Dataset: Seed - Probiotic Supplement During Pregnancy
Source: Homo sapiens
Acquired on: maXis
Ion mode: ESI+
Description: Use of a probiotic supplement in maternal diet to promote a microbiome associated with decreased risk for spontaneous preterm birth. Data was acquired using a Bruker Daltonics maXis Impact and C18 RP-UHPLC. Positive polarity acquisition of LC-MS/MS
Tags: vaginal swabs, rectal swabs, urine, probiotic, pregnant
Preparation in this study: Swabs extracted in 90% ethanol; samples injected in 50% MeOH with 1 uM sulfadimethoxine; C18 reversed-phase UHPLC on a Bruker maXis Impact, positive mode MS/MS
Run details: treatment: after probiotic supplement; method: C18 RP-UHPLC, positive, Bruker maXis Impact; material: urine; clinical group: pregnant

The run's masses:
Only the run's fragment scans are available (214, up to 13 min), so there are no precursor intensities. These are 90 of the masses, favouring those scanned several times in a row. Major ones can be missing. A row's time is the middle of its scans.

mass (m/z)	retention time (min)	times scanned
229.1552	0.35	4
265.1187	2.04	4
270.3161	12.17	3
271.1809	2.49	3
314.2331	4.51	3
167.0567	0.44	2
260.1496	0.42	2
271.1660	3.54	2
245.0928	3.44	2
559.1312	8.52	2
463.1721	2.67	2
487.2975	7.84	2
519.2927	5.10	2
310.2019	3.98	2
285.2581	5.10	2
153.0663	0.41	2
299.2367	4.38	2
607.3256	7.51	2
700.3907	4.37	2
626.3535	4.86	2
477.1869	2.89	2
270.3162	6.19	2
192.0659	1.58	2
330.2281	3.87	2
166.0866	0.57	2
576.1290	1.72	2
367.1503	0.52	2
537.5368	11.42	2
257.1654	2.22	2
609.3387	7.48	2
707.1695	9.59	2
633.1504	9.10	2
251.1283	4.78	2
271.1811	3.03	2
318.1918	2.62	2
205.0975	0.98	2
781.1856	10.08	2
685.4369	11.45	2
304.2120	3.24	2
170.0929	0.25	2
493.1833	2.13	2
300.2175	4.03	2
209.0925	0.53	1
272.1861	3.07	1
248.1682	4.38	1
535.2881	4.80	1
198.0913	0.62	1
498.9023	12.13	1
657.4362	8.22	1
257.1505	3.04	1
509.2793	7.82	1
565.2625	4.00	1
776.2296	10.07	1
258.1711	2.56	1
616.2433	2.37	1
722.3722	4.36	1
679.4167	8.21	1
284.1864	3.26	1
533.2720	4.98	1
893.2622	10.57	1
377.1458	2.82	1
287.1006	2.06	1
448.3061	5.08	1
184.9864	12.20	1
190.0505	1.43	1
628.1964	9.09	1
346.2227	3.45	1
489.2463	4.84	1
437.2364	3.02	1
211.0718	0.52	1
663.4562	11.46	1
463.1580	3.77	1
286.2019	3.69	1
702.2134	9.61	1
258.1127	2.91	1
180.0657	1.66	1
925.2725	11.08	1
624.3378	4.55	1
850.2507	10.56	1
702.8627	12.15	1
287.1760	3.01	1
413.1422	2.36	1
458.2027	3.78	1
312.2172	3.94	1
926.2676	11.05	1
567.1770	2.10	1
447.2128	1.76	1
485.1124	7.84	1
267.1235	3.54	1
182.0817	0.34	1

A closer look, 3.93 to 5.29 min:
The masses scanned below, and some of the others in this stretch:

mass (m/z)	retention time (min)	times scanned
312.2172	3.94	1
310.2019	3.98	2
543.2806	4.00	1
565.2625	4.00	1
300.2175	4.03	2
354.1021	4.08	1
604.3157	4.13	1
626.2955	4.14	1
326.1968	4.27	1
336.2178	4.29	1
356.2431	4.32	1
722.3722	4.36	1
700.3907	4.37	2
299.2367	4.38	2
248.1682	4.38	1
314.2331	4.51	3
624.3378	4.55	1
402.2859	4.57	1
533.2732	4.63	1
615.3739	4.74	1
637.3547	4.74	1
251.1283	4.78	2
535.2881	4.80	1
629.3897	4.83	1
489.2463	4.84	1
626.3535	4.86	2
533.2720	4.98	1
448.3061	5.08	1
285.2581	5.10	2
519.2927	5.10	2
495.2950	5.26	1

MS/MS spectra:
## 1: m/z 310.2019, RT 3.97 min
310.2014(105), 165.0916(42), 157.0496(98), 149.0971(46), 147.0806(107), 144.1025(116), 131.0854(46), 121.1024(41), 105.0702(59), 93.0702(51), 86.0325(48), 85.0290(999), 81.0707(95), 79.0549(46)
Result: A weak lead: CAR 10:3, C17H27NO4, [M+H]+. Estimated probability 0.61.
Annotated peaks: 310.2014 C17H28NO4+ (precursor); 165.0916 C10H13O2+; 157.0496 C7H9O4+; 149.0971 C10H13O+; 147.0806 C10H11O+; 144.1025 C7H14NO2+; 131.0854 C10H11+; 121.1024 C9H13+; 105.0702 C8H9+; 93.0702 C7H9+; 85.0290 C4H5O2+; 81.0707 C6H9+; 79.0549 C6H7+

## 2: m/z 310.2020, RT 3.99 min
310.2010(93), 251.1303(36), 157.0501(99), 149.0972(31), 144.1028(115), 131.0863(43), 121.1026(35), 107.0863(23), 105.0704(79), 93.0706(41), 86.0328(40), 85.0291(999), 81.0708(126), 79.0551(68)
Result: Lipid: CAR 10:3 (C17H27NO4, [M+H]+).
Annotated peaks: 310.2010 C17H28NO4+ (precursor); 157.0501 C7H9O4+; 144.1028 C7H14NO2+; 131.0863 C10H11+; 105.0704 C8H9+; 93.0706 C7H9+; 85.0291 C4H5O2+; 81.0708 C6H9+; 79.0551 C6H7+

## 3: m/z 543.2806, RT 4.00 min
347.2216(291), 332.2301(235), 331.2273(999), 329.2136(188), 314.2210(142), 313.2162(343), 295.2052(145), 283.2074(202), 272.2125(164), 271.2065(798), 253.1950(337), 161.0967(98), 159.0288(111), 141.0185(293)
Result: C27H43O11+; most likely C27H42O11 as [M+H]+. No structure assigned. Estimated probability 0.93. Likely class: Steroids and steroid derivatives.
Annotated peaks: 331.2273 C21H31O3+; 329.2136 C21H29O3+; 283.2074 C20H27O+; 271.2065 C19H27O+; 161.0967 C11H13O+; 159.0288 C6H7O5+; 141.0185 C6H5O4+
Chance of each structure for C27H42O11 [M+H]+: CC12CCC(OC3OC(C(=O)O)C(O)C(O)C3O)CC1CCC1C2C(=O)CC2(C)C1CCC2(O)C(O)CO: 0.23; Cortolone-3-glucuronide, CC12CC(OC3OC(C(=O)O)C(O)C(O)C3O)CCC1CCC1C2C(=O)CC2(C)C1CCC2(O)C(O)CO: 0.13; CC12CCC(O)CC1CCC1C2C(O)CC2(C)C1CCC2(O)C(=O)COC1OC(C(=O)O)C(O)C(O)C1O: 0.05; something else: 0.59

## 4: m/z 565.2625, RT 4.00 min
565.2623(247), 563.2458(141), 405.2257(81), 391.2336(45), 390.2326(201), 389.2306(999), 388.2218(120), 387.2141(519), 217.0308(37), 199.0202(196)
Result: Comes out with scan 3, and together they fit one molecule, C27H42O11, as [M+H]+ there and [M+Na]+ here. That would make the ion C27H42NaO11+.

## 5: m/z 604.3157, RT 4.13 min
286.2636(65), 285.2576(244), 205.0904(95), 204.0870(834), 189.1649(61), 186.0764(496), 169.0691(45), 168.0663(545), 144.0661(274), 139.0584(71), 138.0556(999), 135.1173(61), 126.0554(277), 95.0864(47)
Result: Small ions: 168.0663 C8H10NO3+, 144.0661 C6H10NO3+, 138.0556 C7H8NO2+, 135.1173 C10H15+, 126.0554 C6H8NO2+. Ranked ion formulas (unconfirmed): C29H50NO10S+ 0.38. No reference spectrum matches.

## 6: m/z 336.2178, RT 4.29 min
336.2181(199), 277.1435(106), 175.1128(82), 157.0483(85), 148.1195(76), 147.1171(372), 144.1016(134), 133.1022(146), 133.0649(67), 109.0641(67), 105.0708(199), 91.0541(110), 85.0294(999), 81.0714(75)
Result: A weak lead: CAR 12:4, C19H29NO4, [M+H]+. Estimated probability 0.63.
Annotated peaks: 336.2181 C19H30NO4+ (precursor); 175.1128 C12H15O+; 147.1171 C11H15+; 144.1016 C7H14NO2+; 133.1022 C10H13+; 133.0649 C9H9O+; 105.0708 C8H9+; 91.0541 C7H7+; 85.0294 C4H5O2+

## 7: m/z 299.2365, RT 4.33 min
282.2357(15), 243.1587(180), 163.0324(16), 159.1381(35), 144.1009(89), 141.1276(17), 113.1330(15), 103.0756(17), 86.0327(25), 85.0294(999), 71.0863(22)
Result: Composition C21H31O+; not identified further. This scan alone may not settle the call. Some main peaks are unassigned, so the spectrum may be mixed.

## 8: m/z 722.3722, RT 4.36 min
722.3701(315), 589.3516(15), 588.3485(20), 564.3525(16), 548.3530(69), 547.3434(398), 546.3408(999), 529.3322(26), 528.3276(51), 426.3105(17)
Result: C35H57NNaO13+; most likely C35H57NO13 as [M+Na]+. No structure assigned. This ion alone may not settle the call. Estimated probability 0.82.
Annotated peaks: 722.3701 C35H57NNaO13+ (precursor); 546.3408 C29H49NNaO7+

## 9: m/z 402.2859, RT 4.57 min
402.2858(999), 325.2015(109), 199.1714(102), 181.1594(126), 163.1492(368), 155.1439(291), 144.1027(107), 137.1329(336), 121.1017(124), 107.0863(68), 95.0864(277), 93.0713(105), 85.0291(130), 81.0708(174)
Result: C21H40NO6+; most likely C21H39NO6 as [M+H]+. No structure assigned. Estimated probability 0.89.
Annotated peaks: 402.2858 C21H40NO6+ (precursor); 325.2015 C18H29O5+; 181.1594 C12H21O+; 163.1492 C12H19+; 155.1439 C10H19O+; 144.1027 C7H14NO2+; 137.1329 C10H17+; 121.1017 C9H13+; 107.0863 C8H11+; 95.0864 C7H11+; 93.0713 C7H9+; 85.0291 C4H5O2+; 81.0708 C6H9+

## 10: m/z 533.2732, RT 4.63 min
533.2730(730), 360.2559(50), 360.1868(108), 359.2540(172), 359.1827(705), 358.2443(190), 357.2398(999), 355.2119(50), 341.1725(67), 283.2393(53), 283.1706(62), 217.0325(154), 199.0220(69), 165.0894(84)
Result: C27H42NaO9+; most likely C27H42O9 as [M+Na]+. No structure assigned.

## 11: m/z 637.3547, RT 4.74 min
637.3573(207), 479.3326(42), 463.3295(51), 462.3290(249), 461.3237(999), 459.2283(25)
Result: Best ion formula, uncertain: C32H54NaO11+. This ion alone may not settle the call.

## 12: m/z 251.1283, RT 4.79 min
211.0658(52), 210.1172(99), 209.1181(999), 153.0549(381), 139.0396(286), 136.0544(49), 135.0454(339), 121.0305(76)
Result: C14H19O4+; most likely C14H18O4 as [M+H]+. No structure assigned. Estimated probability 0.79.
Annotated peaks: 209.1181 C12H17O3+ (C2H2O lost); 153.0549 C8H9O3+ (C6H10O lost); 139.0396 C7H7O3+; 135.0454 C8H7O2+

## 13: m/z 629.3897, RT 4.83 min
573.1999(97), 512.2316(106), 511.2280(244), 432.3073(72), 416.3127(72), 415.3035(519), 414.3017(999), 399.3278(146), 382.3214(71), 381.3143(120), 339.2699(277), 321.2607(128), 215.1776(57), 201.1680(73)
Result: Composition C33H57O11+; not identified further. This scan alone may not settle the call.

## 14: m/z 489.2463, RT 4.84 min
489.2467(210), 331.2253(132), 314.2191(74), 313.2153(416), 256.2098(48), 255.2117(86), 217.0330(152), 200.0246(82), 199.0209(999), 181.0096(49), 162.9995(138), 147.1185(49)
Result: Composition C25H38NaO8+; not identified further. This scan alone may not settle the call.

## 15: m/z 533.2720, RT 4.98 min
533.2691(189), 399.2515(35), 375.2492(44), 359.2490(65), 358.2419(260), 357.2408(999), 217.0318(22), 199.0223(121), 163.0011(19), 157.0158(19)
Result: C27H42NaO9+; most likely C27H42O9 as [M+Na]+. No structure assigned. Estimated probability 0.89. Likely class: Steroids and steroid derivatives.
Annotated peaks: 533.2691 C27H42NaO9+ (precursor); 357.2408 C21H34NaO3+; 199.0223 C6H8NaO6+
Chance of each structure for C27H42O9 [M+Na]+: 17alpha-hydroxypregnanolone glucuronide, CC(=O)C1(O)CCC2C3CCC4CC(OC5OC(C(=O)O)C(O)C(O)C5O)CCC4(C)C3CCC21C: 0.08; CC12CCC(O)CC1CCC1C2CCC2(C)C(C(=O)COC3OC(C(=O)O)C(O)C(O)C3O)CCC12: 0.06; something else: 0.86

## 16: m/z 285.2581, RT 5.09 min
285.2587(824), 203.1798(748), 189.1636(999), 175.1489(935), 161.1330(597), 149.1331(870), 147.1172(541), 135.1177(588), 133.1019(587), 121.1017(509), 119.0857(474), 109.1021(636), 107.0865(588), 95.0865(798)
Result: Composition C21H33+; not identified further. Estimated probability 1.00. Likely class: Steroids and steroid derivatives.
Annotated peaks: 285.2587 C21H33+ (precursor); 203.1798 C15H23+ (C6H10 lost); 175.1489 C13H19+; 161.1330 C12H17+; 149.1331 C11H17+; 147.1172 C11H15+; 135.1177 C10H15+; 133.1019 C10H13+; 121.1017 C9H13+; 119.0857 C9H11+; 109.1021 C8H13+; 107.0865 C8H11+; 95.0865 C7H11+
Chance of each structure: pregnanediol, CC(O)C1CCC2C3CCC4CC(O)CCC4(C)C3CCC12C as [M+H-2H2O]+: 0.45; 5alpha-pregnene-3beta-ol, C=CC1CCC2C3CCC4CC(O)CCC4(C)C3CCC12C as [M+H-H2O]+: 0.04; something else: 0.51

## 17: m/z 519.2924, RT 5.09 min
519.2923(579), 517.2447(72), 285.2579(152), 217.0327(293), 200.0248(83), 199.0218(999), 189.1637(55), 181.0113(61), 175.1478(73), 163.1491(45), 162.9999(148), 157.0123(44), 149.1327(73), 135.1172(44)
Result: Likely Pregnanediol glucuronide, CC(O)C1CCC2C3CCC4CC(OC5OC(C(=O)O)C(O)C(O)C5O)CCC4(C)C3CCC12C or a close isomer (C27H44O8, [M+Na]+). Estimated probability 0.72.
Annotated peaks: 519.2923 C27H44NaO8+ (precursor); 285.2579 C21H33+; 217.0327 C6H10NaO7+; 199.0218 C6H8NaO6+; 189.1637 C14H21+; 181.0113 C6H6NaO5+; 163.1491 C12H19+; 162.9999 C6H4NaO4+; 157.0123 C4H6NaO5+; 149.1327 C11H17+; 135.1172 C10H15+

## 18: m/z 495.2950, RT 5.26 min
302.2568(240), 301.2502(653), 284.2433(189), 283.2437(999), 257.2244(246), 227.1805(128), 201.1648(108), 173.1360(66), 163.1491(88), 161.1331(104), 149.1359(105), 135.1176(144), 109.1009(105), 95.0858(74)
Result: Best ion formula, uncertain: C27H43O8+. This ion alone may not settle the call. Estimated probability 0.54.
Annotated peaks: 283.2437 C21H31+; 227.1805 C17H23+; 201.1648 C15H21+; 163.1491 C12H19+; 161.1331 C12H17+; 135.1176 C10H15+; 109.1009 C8H13+; 95.0858 C7H11+

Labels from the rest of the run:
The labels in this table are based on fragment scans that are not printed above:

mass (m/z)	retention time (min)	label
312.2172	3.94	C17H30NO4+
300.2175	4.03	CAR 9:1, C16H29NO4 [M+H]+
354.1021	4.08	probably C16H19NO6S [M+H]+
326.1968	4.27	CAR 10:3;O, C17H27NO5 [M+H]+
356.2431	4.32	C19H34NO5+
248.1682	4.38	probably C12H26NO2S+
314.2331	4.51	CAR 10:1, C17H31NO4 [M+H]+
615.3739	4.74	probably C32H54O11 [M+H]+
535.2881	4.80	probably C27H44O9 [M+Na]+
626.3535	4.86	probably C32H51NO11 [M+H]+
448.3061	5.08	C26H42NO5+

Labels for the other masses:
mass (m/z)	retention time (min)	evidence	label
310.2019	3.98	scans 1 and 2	CAR 10:3, C17H27NO4 [M+H]+
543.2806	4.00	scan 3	probably C27H42O11 [M+H]+
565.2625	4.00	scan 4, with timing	probably [M+Na]+ of the molecule that gives 543.2806 (C27H42O11)
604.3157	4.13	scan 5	no label
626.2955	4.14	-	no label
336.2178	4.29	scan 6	tentatively CAR 12:4, C19H29NO4 [M+H]+
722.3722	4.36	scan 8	probably C35H57NO13 [M+Na]+
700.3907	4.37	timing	probably [M+H]+ of the molecule that gives 722.3722 (C35H57NO13)
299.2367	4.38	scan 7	probably C21H31O+ (the spectrum may be mixed)
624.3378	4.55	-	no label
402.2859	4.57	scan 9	probably C21H39NO6 [M+H]+
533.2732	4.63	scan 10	probably C27H42O9 [M+Na]+
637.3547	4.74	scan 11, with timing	probably [M+Na]+ of the molecule that gives 615.3739 (C32H54O11)
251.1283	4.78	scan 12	probably C14H18O4 [M+H]+
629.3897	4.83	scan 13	probably C33H57O11+
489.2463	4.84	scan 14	probably C25H38NaO8+
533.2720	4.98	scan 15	probably C27H42O9 [M+Na]+
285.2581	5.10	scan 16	C21H33+
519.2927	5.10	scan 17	likely Pregnanediol glucuronide or an isomer, C27H44O8 [M+Na]+
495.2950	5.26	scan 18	tentatively C27H43O8+

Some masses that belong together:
- At 4.00 min, 2 masses probably come from one molecule, C27H42O11: 543.2806 [M+H]+ and 565.2625 [M+Na]+.
- At 4.36 min, 2 masses probably come from one molecule, C35H57NO13: 722.3722 [M+Na]+ and 700.3907 [M+H]+.
- At 4.74 min, 2 masses probably come from one molecule, C32H54O11: 615.3739 [M+H]+ and 637.3547 [M+Na]+.